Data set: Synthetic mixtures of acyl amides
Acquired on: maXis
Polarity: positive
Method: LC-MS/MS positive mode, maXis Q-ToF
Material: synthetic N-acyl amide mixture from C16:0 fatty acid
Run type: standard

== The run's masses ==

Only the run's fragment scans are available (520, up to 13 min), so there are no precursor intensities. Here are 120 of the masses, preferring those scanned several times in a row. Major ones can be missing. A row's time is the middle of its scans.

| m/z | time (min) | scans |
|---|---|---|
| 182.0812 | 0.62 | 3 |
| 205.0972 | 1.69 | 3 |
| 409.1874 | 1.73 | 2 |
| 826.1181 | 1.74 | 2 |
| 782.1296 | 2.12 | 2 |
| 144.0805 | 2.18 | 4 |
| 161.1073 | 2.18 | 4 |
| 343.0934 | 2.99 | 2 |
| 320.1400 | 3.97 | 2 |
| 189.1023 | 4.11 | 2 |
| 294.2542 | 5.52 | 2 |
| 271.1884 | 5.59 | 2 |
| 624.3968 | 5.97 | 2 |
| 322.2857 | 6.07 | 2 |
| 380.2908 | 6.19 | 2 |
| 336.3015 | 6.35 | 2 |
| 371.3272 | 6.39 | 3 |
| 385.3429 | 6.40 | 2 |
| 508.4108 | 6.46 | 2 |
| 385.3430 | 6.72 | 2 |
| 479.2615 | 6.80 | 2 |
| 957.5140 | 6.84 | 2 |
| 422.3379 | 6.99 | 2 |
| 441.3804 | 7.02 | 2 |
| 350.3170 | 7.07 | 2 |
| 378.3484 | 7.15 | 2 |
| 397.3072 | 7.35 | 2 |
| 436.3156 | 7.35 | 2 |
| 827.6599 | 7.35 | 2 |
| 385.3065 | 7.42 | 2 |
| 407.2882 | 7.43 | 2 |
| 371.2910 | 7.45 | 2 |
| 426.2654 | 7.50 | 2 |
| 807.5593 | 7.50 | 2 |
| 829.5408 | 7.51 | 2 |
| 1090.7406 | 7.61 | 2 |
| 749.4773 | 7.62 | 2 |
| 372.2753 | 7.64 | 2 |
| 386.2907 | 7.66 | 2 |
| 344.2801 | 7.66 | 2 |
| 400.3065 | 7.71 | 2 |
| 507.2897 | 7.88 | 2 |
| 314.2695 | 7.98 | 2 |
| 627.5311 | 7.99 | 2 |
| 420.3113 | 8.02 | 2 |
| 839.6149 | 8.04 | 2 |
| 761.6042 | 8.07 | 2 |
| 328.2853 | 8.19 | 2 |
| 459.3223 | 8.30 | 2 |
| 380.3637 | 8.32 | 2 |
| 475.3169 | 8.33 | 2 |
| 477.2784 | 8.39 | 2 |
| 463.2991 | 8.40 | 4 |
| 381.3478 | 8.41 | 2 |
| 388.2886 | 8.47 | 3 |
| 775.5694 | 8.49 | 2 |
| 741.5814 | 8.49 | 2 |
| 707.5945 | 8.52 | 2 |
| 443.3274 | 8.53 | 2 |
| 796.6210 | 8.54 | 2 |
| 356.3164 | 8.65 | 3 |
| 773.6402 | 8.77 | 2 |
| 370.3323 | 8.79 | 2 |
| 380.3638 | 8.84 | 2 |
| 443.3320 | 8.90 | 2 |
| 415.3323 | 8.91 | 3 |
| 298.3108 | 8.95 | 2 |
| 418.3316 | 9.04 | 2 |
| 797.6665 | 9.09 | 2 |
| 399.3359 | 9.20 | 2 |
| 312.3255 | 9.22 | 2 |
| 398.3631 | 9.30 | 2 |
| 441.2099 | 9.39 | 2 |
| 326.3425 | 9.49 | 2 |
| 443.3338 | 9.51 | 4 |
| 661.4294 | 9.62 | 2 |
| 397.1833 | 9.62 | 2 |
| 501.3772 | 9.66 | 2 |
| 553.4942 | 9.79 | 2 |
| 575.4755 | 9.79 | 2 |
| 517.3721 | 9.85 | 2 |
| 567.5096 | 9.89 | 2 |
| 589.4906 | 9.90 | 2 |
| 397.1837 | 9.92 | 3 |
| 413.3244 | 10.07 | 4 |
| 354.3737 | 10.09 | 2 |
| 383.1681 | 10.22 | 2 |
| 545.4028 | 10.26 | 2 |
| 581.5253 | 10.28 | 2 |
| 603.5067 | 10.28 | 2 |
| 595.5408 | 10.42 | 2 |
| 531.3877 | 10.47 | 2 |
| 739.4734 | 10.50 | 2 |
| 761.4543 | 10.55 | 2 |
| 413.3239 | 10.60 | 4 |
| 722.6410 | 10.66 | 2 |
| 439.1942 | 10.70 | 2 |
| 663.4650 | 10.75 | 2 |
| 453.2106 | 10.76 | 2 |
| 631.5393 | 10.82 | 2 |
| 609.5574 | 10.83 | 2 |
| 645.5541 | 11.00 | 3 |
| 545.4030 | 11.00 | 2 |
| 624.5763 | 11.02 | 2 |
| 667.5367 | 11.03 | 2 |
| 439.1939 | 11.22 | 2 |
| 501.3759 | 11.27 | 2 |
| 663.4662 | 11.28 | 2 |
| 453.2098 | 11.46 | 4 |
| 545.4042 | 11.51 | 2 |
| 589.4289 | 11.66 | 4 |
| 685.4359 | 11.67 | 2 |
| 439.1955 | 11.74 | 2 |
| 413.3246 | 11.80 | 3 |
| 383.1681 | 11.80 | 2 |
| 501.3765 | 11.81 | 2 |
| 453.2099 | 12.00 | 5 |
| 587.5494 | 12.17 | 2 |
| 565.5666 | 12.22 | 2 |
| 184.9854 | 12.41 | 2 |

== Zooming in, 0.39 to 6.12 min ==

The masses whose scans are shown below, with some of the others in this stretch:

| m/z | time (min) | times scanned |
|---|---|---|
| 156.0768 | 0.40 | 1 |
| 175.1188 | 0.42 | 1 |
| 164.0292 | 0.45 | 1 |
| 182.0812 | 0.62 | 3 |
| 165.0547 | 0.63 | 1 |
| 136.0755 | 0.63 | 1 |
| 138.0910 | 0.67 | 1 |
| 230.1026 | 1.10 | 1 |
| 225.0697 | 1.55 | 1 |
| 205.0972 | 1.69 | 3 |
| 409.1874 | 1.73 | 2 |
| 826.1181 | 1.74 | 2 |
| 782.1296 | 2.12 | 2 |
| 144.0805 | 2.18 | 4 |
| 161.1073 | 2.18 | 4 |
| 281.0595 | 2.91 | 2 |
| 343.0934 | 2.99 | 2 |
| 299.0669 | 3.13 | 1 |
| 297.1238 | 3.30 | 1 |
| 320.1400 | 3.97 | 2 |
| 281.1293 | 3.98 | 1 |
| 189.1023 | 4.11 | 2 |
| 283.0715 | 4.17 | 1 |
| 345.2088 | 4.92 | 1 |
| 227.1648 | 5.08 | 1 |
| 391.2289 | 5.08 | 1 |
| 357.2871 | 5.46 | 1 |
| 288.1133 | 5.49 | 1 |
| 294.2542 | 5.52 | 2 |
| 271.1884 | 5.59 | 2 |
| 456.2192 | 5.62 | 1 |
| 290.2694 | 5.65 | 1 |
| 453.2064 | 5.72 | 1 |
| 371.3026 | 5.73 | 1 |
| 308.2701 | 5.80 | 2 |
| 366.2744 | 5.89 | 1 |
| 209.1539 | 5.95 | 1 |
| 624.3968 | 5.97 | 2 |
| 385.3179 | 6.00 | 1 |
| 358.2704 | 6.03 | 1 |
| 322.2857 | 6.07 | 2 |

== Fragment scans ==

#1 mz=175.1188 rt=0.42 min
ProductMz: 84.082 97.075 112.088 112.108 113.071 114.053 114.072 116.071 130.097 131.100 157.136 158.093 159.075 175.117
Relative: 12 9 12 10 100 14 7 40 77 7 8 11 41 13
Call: Likely Arginine, NC(N)=NCCCC(N)C(=O)O (C6H14N4O2, [M+H]+). Estimated probability 0.82. Class: Carboxylic acids and derivatives. A better scan would help confirm this.
Candidates for C6H14N4O2 [M+H]+, with the chance of each:
Arginine, NC(N)=NCCCC(N)C(=O)O, p=0.82
not listed, p=0.18
Assigned peaks:
m/z 84.082 C5H10N+ loss of CH5N3O2
m/z 113.071 C5H9N2O+ loss of CH6N2O
m/z 116.071 C5H10NO2+ (*CCCC(N)C(=O)O)
m/z 130.097 C5H12N3O+ loss of CH3NO
m/z 175.117 C6H15N4O2+ (precursor)

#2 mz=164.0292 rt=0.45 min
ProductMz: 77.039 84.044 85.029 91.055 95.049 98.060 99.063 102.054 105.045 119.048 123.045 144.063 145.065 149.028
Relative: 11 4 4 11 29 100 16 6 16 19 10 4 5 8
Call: By mass alone: 77.039 C6H5+. No formula scored well. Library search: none.

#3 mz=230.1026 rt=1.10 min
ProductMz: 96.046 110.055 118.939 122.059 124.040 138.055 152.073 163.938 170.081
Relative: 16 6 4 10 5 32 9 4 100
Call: Mass differences fit C2H4O2 to 170.081. By mass alone: 170.081 C8H12NO3+, 138.055 C7H8NO2+. Ranked ion formulas (unconfirmed): C10H16NO5+ 0.43. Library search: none.

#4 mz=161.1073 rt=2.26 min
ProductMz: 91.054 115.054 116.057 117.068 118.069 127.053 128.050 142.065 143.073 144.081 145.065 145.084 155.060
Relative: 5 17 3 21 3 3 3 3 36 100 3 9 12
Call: Likely Tryptamine, NCCc1c[nH]c2ccccc12 (C10H12N2, [M+H]+). Estimated probability 0.83. Class: Indoles and derivatives.
Candidates for C10H12N2 [M+H]+, with the chance of each:
Tryptamine, NCCc1c[nH]c2ccccc12, p=0.83
not listed, p=0.17
Assigned peaks:
m/z 91.054 C7H7+ loss of C3H6N2
m/z 115.054 C9H7+ loss of CH6N2
m/z 143.073 C10H9N+•
m/z 144.081 C10H10N+ loss of NH3

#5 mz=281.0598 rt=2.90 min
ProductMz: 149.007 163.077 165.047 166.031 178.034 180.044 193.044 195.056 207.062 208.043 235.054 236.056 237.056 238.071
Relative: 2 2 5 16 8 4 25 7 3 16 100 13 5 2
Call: Mass differences fit CH2O2 to 235.054. Ranked ion formulas (unconfirmed): C12H13N2O4S+ 0.56. If right, neutral C12H12N2O4S, [M+H]+. Under C12H13N2O4S+: assigned product ions: 235.054 C11H11N2O2S+, 166.031 C8H8NOS+, 165.047 C8H9N2S+. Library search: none.

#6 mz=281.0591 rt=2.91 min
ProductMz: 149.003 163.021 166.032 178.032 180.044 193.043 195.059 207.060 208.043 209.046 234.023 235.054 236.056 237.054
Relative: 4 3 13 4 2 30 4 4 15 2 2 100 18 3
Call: Likely formula C12H12N2O4S ([M+H]+, ion C12H13N2O4S+). Estimated probability 0.92.
Assigned peaks:
m/z 166.032 C8H8NOS+ loss of C4H5NO3
m/z 178.032 C9H8NOS+ loss of C3H5NO3
m/z 193.043 C9H9N2OS+ loss of C3H4O3
m/z 208.043 C10H10NO2S+ loss of C2H3NO2
m/z 235.054 C11H11N2O2S+ loss of CH2O2

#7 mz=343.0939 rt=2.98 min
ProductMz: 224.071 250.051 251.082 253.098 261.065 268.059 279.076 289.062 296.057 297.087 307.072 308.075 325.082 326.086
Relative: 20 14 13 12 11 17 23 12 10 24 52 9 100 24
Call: Likely formula C17H14N2O6 ([M+H]+, ion C17H15N2O6+). Estimated probability 0.97.
Assigned peaks:
m/z 251.082 C15H11N2O2+ loss of C2H4O4
m/z 261.065 C16H9N2O2+
m/z 268.059 C15H10NO4+ loss of C2H5NO2
m/z 279.076 C16H11N2O3+ loss of CH2O2 + H2O
m/z 297.087 C16H13N2O4+ loss of CH2O2
m/z 307.072 C17H11N2O4+ loss of 2 H2O
m/z 325.082 C17H13N2O5+ loss of H2O

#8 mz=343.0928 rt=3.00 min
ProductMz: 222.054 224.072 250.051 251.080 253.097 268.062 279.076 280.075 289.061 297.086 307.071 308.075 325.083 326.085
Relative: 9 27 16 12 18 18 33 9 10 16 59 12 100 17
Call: Likely formula C17H14N2O6 ([M+H]+, ion C17H15N2O6+).

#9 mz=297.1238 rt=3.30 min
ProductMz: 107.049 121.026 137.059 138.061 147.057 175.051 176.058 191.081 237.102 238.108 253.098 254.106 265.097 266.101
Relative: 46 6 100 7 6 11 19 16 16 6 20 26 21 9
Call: Best ion formula, uncertain: C17H17N2O3+. Estimated probability 0.67.
Assigned peaks:
m/z 107.049 C7H7O+ loss of C10H10N2O2
m/z 137.059 C8H9O2+ loss of C9H8N2O
m/z 176.058 C9H8N2O2+•
m/z 191.081 C10H11N2O2+ loss of C7H6O
m/z 237.102 C15H13N2O+ loss of C2H4O2
m/z 253.098 C15H13N2O2+ loss of C2H4O
m/z 265.097 C16H13N2O2+ loss of CH4O

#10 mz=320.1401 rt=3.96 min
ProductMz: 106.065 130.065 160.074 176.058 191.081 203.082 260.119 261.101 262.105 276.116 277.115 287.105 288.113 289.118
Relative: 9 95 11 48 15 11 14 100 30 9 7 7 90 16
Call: Likely formula C19H17N3O2 ([M+H]+, ion C19H18N3O2+). Estimated probability 0.78.
Assigned peaks:
m/z 106.065 C7H8N+
m/z 130.065 C9H8N+ loss of C10H10N2O2
m/z 176.058 C9H8N2O2+•
m/z 191.081 C10H11N2O2+ loss of C9H7N
m/z 203.082 C11H11N2O2+ loss of C8H7N
m/z 261.101 C17H13N2O+ loss of C2H5NO
m/z 288.113 C18H14N3O+ loss of CH4O

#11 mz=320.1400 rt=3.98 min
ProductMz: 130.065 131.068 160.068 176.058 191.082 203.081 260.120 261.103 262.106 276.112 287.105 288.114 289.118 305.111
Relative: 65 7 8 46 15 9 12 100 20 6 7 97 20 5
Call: Likely formula C19H17N3O2 ([M+H]+, ion C19H18N3O2+). Estimated probability 0.78.
Assigned peaks:
m/z 130.065 C9H8N+ loss of C10H10N2O2
m/z 176.058 C9H8N2O2+•
m/z 203.081 C11H11N2O2+ loss of C8H7N
m/z 261.103 C17H13N2O+ loss of C2H5NO
m/z 276.112 C17H14N3O+ loss of C2H4O

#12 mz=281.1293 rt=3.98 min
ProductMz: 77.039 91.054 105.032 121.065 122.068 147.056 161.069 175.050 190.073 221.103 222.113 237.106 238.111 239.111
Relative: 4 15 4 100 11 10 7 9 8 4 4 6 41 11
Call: Likely formula C17H16N2O2 ([M+H]+, ion C17H17N2O2+). Estimated probability 0.76.
Assigned peaks:
m/z 77.039 C6H5+
m/z 91.054 C7H7+ loss of C10H10N2O2
m/z 121.065 C8H9O+ loss of C9H8N2O
m/z 147.056 C8H7N2O+ loss of C9H10O
m/z 175.050 C9H7N2O2+ loss of C8H10

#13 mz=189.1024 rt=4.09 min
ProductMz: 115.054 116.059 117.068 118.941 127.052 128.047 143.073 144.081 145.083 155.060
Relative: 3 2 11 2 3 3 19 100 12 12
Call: Tentatively N-[2-(1H-indol-3-yl)ethyl]formamide, O=CNCCc1c[nH]c2ccccc12 (C11H12N2O, [M+H]+). Estimated probability 0.55. Class: Indoles and derivatives.
Candidates for C11H12N2O [M+H]+, with the chance of each:
N-[2-(1H-indol-3-yl)ethyl]formamide, O=CNCCc1c[nH]c2ccccc12, p=0.55
N-[1-(1H-indol-3-yl)ethyl]formamide, CC(NC=O)c1c[nH]c2ccccc12, p=0.06
not listed, p=0.39
Assigned peaks:
m/z 143.073 C10H9N+•
m/z 144.081 C10H10N+ loss of CH3NO
m/z 155.060 C10H7N2+

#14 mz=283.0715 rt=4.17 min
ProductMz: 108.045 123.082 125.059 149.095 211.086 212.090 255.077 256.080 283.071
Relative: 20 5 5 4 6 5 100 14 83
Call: Likely formula C15H10N2O4 ([M+H]+, ion C15H11N2O4+). Estimated probability 0.83.
Assigned peaks:
m/z 108.045 C6H6NO+ loss of C9H5NO3
m/z 211.086 C13H11N2O+ loss of C2O3
m/z 255.077 C14H11N2O3+ loss of CO
m/z 283.071 C15H11N2O4+ (precursor)

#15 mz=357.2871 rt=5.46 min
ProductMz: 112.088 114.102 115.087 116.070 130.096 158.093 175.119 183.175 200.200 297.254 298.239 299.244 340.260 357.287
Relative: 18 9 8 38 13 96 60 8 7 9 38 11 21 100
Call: Level 2: Arg-C12:0 | C18H36N4O3 | [M+H]+ | CCCCCCCCCCCC(=O)NC(CCCN=C(N)N)C(=O)O The spectrum does not place double bonds or branches. Compound class: Carboxylic acids and derivatives.
Assigned peaks:
m/z 112.088 C5H10N3+
m/z 114.102 C5H12N3+
m/z 115.087 C5H11N2O+
m/z 116.070 C5H10NO2+
m/z 130.096 C5H12N3O+
m/z 158.093 C6H12N3O2+ loss of C12H25NO
m/z 175.119 C6H15N4O2+ loss of C12H22O
m/z 200.200 C12H26NO+ loss of C6H11N3O2
m/z 297.254 C17H33N2O2+ loss of CH4N2O
m/z 340.260 C18H34N3O3+ loss of NH3
m/z 357.287 C18H37N4O3+ (precursor)

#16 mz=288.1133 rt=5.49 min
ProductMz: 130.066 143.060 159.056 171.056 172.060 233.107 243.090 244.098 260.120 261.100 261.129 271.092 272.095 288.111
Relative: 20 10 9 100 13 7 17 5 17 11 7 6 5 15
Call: Likely formula C18H13N3O ([M+H]+, ion C18H14N3O+). Estimated probability 0.91.
Candidates for C18H13N3O [M+H]+, with the chance of each:
O=C1Nc2c([nH]c3ccccc23)C1c1c[nH]c2ccccc12 (in silico), p=0.15
not listed, p=0.85
Assigned peaks:
m/z 130.066 C9H8N+ loss of C9H6N2O
m/z 143.060 C9H7N2+ loss of C9H7NO
m/z 171.056 C10H7N2O+ loss of C8H7N
m/z 233.107 C16H13N2+ loss of C2HNO
m/z 288.111 C18H14N3O+ (precursor)

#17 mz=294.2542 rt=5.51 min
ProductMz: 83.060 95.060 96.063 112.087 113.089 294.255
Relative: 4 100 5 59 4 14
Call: Likely formula C17H31N3O ([M+H]+, ion C17H32N3O+). Estimated probability 0.98. Class: Fatty Acyls.
Assigned peaks:
m/z 95.060 C5H7N2+ loss of C12H25NO
m/z 112.087 C5H10N3+ loss of C12H22O
m/z 294.255 C17H32N3O+ (precursor)

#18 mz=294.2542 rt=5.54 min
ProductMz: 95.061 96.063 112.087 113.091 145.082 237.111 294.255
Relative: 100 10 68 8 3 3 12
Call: Likely formula C17H31N3O ([M+H]+, ion C17H32N3O+). Estimated probability 0.98. Class: Fatty Acyls.
Assigned peaks:
m/z 95.061 C5H7N2+ loss of C12H25NO
m/z 112.087 C5H10N3+ loss of C12H22O
m/z 294.255 C17H32N3O+ (precursor)

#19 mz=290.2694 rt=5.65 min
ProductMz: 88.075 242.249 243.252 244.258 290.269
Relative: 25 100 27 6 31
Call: Best ion formula, uncertain: C16H36NO3+. A better scan would help confirm this.

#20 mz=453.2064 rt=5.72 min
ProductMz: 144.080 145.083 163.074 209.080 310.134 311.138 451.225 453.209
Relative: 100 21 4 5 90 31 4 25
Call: Best ion formula, uncertain: C31H25N4+. Estimated probability 0.71.
Assigned peaks:
m/z 144.080 C10H10N+
m/z 310.134 C21H16N3+ loss of C10H9N
m/z 453.209 C31H25N4+ (precursor)

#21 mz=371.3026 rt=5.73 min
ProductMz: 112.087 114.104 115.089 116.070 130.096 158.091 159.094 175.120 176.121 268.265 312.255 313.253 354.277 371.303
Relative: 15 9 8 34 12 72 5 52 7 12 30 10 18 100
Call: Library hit: CCCCCCCCCCCCC(=O)NC(CCCN=C(N)N)C(=O)O; C19H38N4O3; [M+H]+. Chain isomers are possible.
Assigned peaks:
m/z 112.087 C5H10N3+
m/z 116.070 C5H10NO2+
m/z 158.091 C6H12N3O2+
m/z 371.303 C19H39N4O3+ (precursor)

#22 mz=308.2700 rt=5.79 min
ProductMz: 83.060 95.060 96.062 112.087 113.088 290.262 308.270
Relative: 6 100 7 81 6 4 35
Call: Likely formula C18H33N3O ([M+H]+, ion C18H34N3O+). Estimated probability 1.00. Class: Fatty Acyls.
Assigned peaks:
m/z 83.060 C4H7N2+
m/z 95.060 C5H7N2+
m/z 112.087 C5H10N3+ loss of C13H24O
m/z 308.270 C18H34N3O+ (precursor)

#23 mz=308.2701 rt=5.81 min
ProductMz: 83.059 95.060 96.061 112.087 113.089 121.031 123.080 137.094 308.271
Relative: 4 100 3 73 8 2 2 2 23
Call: Likely formula C18H33N3O ([M+H]+, ion C18H34N3O+). Estimated probability 1.00. Class: Fatty Acyls.
Assigned peaks:
m/z 83.059 C4H7N2+
m/z 95.060 C5H7N2+
m/z 112.087 C5H10N3+ loss of C13H24O
m/z 308.271 C18H34N3O+ (precursor)

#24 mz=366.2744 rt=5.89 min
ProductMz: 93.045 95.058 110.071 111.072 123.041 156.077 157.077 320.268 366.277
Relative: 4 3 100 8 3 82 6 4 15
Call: Likely formula C20H35N3O3 ([M+H]+, ion C20H36N3O3+). Estimated probability 0.99. Class: Carboxylic acids and derivatives.
Candidates for C20H35N3O3 [M+H]+, with the chance of each:
C14:0 N-Acyl Histidine, CCCCCCCCCCCCCC(=O)NC(Cc1cnc[nH]1)C(=O)O, p=0.14
not listed, p=0.86
Assigned peaks:
m/z 110.071 C5H8N3+
m/z 156.077 C6H10N3O2+
m/z 366.277 C20H36N3O3+ (precursor)

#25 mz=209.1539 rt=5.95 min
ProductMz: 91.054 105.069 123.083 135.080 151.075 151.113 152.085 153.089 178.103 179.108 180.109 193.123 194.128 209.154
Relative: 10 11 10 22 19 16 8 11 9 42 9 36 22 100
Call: Best ion formula, uncertain: C13H21O2+. The call may need more than this one scan.

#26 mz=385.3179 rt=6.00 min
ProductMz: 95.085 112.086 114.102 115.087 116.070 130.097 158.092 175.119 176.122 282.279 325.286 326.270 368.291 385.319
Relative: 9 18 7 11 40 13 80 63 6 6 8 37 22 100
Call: Likely formula C20H40N4O3 ([M+H]+, ion C20H41N4O3+). Estimated probability 0.98. Class: Carboxylic acids and derivatives.
Candidates for C20H40N4O3 [M+H]+, with the chance of each:
C14:0 N-Acyl Arginine, CCCCCCCCCCCCCC(=O)NC(CCCN=C(N)N)C(=O)O, p=0.21
not listed, p=0.79
Assigned peaks:
m/z 95.085 C7H11+
m/z 112.086 C5H10N3+
m/z 114.102 C5H12N3+
m/z 115.087 C5H11N2O+
m/z 116.070 C5H10NO2+
m/z 130.097 C5H12N3O+
m/z 158.092 C6H12N3O2+
m/z 175.119 C6H15N4O2+
m/z 282.279 C18H36NO+ loss of C2H5N3O2
m/z 326.270 C19H36NO3+ loss of CH5N3
m/z 368.291 C20H38N3O3+ loss of NH3
m/z 385.319 C20H41N4O3+ (precursor)

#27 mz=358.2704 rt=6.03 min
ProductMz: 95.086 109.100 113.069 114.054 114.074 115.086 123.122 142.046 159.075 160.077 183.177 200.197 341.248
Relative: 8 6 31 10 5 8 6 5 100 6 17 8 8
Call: Likely formula C18H35N3O4 ([M+H]+, ion C18H36N3O4+). Estimated probability 0.84. Class: Carboxylic acids and derivatives. Another ion of the same compound would help confirm this.
Assigned peaks:
m/z 95.086 C7H11+
m/z 109.100 C8H13+
m/z 114.054 C5H8NO2+
m/z 115.086 C5H11N2O+
m/z 159.075 C6H11N2O3+ loss of C12H25NO

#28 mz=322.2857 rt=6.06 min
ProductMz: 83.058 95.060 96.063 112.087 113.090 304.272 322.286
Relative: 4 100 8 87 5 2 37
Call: Likely formula C19H35N3O ([M+H]+, ion C19H36N3O+). Estimated probability 1.00. Class: Fatty Acyls.
Candidates for C19H35N3O [M+H]+, with the chance of each:
histamine-C14:0, CCCCCCCCCCCCCC(=O)NCCc1ncc[nH]1, p=0.17
not listed, p=0.83
Assigned peaks:
m/z 95.060 C5H7N2+
m/z 112.087 C5H10N3+
m/z 322.286 C19H36N3O+ (precursor)

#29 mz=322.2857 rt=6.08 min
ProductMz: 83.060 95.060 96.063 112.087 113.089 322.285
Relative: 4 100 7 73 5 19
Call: Likely formula C19H35N3O ([M+H]+, ion C19H36N3O+). Estimated probability 1.00. Class: Fatty Acyls.
Candidates for C19H35N3O [M+H]+, with the chance of each:
histamine-C14:0, CCCCCCCCCCCCCC(=O)NCCc1ncc[nH]1, p=0.17
not listed, p=0.83
Assigned peaks:
m/z 95.060 C5H7N2+
m/z 112.087 C5H10N3+
m/z 322.285 C19H36N3O+ (precursor)

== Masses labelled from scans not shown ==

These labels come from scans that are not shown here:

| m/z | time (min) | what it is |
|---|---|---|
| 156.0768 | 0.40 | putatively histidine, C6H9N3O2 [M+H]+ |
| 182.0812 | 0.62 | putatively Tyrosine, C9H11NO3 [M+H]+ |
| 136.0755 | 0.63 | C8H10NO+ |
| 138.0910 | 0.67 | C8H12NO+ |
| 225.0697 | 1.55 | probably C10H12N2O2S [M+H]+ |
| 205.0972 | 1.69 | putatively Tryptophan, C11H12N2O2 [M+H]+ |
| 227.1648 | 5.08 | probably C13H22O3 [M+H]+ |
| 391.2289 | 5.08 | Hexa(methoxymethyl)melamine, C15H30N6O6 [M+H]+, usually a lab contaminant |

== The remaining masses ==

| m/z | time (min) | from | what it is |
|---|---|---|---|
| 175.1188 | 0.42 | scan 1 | likely Arginine, C6H14N4O2 [M+H]+ |
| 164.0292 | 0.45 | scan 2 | unknown |
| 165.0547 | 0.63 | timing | probably [M+H-NH3]+ of the molecule that gives 182.0812 (putatively Tyrosine) |
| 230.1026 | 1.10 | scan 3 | unknown |
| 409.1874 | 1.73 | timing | probably [2M+H]+ of the molecule that gives 205.0972 (putatively Tryptophan) |
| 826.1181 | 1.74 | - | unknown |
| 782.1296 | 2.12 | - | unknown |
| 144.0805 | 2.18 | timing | probably [M+H-NH3]+ of the molecule that gives 161.1073 (likely Tryptamine) |
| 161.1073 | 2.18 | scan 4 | likely Tryptamine, C10H12N2 [M+H]+ |
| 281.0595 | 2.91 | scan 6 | probably C12H12N2O4S [M+H]+ |
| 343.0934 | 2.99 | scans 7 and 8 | probably C17H14N2O6 [M+H]+ |
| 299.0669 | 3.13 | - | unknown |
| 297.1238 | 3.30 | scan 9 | tentatively C17H17N2O3+ |
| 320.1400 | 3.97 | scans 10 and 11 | probably C19H17N3O2 [M+H]+ |
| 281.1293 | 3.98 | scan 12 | probably C17H16N2O2 [M+H]+ |
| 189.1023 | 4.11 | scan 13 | tentatively N-[2-(1H-indol-3-yl)ethyl]formamide, C11H12N2O [M+H]+ |
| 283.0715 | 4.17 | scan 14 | probably C15H10N2O4 [M+H]+ |
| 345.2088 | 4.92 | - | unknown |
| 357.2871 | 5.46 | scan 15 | putatively Arg-C12:0 or an isomer, C18H36N4O3 [M+H]+ |
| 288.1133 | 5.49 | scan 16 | probably C18H13N3O [M+H]+ |
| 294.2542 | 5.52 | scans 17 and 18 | probably C17H31N3O [M+H]+ |
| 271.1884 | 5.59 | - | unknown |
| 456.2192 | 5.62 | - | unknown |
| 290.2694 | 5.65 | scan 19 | tentatively C16H36NO3+ |
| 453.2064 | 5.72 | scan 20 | tentatively C31H25N4+ |
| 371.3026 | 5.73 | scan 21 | putatively CCCCCCCCCCCCC(=O)NC(CCCN=C(N)N)C(=O)O or an isomer, C19H38N4O3 [M+H]+ |
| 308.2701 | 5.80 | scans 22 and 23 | probably C18H33N3O [M+H]+ |
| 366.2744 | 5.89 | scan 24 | probably C20H35N3O3 [M+H]+ |
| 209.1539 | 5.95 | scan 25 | tentatively C13H21O2+ |
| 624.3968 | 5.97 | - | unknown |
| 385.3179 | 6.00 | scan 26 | probably C20H40N4O3 [M+H]+ |
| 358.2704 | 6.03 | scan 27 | probably C18H35N3O4 [M+H]+ |
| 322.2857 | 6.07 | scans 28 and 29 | probably C19H35N3O [M+H]+ |

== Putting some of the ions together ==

- At 0.62 min, 2 masses probably come from one molecule, putatively Tyrosine (C9H11NO3): 182.0812 [M+H]+ and 165.0547 [M+H-NH3]+.
- At 1.69 min, 2 masses probably come from one molecule, putatively Tryptophan (C11H12N2O2): 205.0972 [M+H]+ and 409.1874 [2M+H]+.
- At 2.18 min, 2 masses probably come from one molecule, likely Tryptamine (C10H12N2): 161.1073 [M+H]+ and 144.0805 [M+H-NH3]+.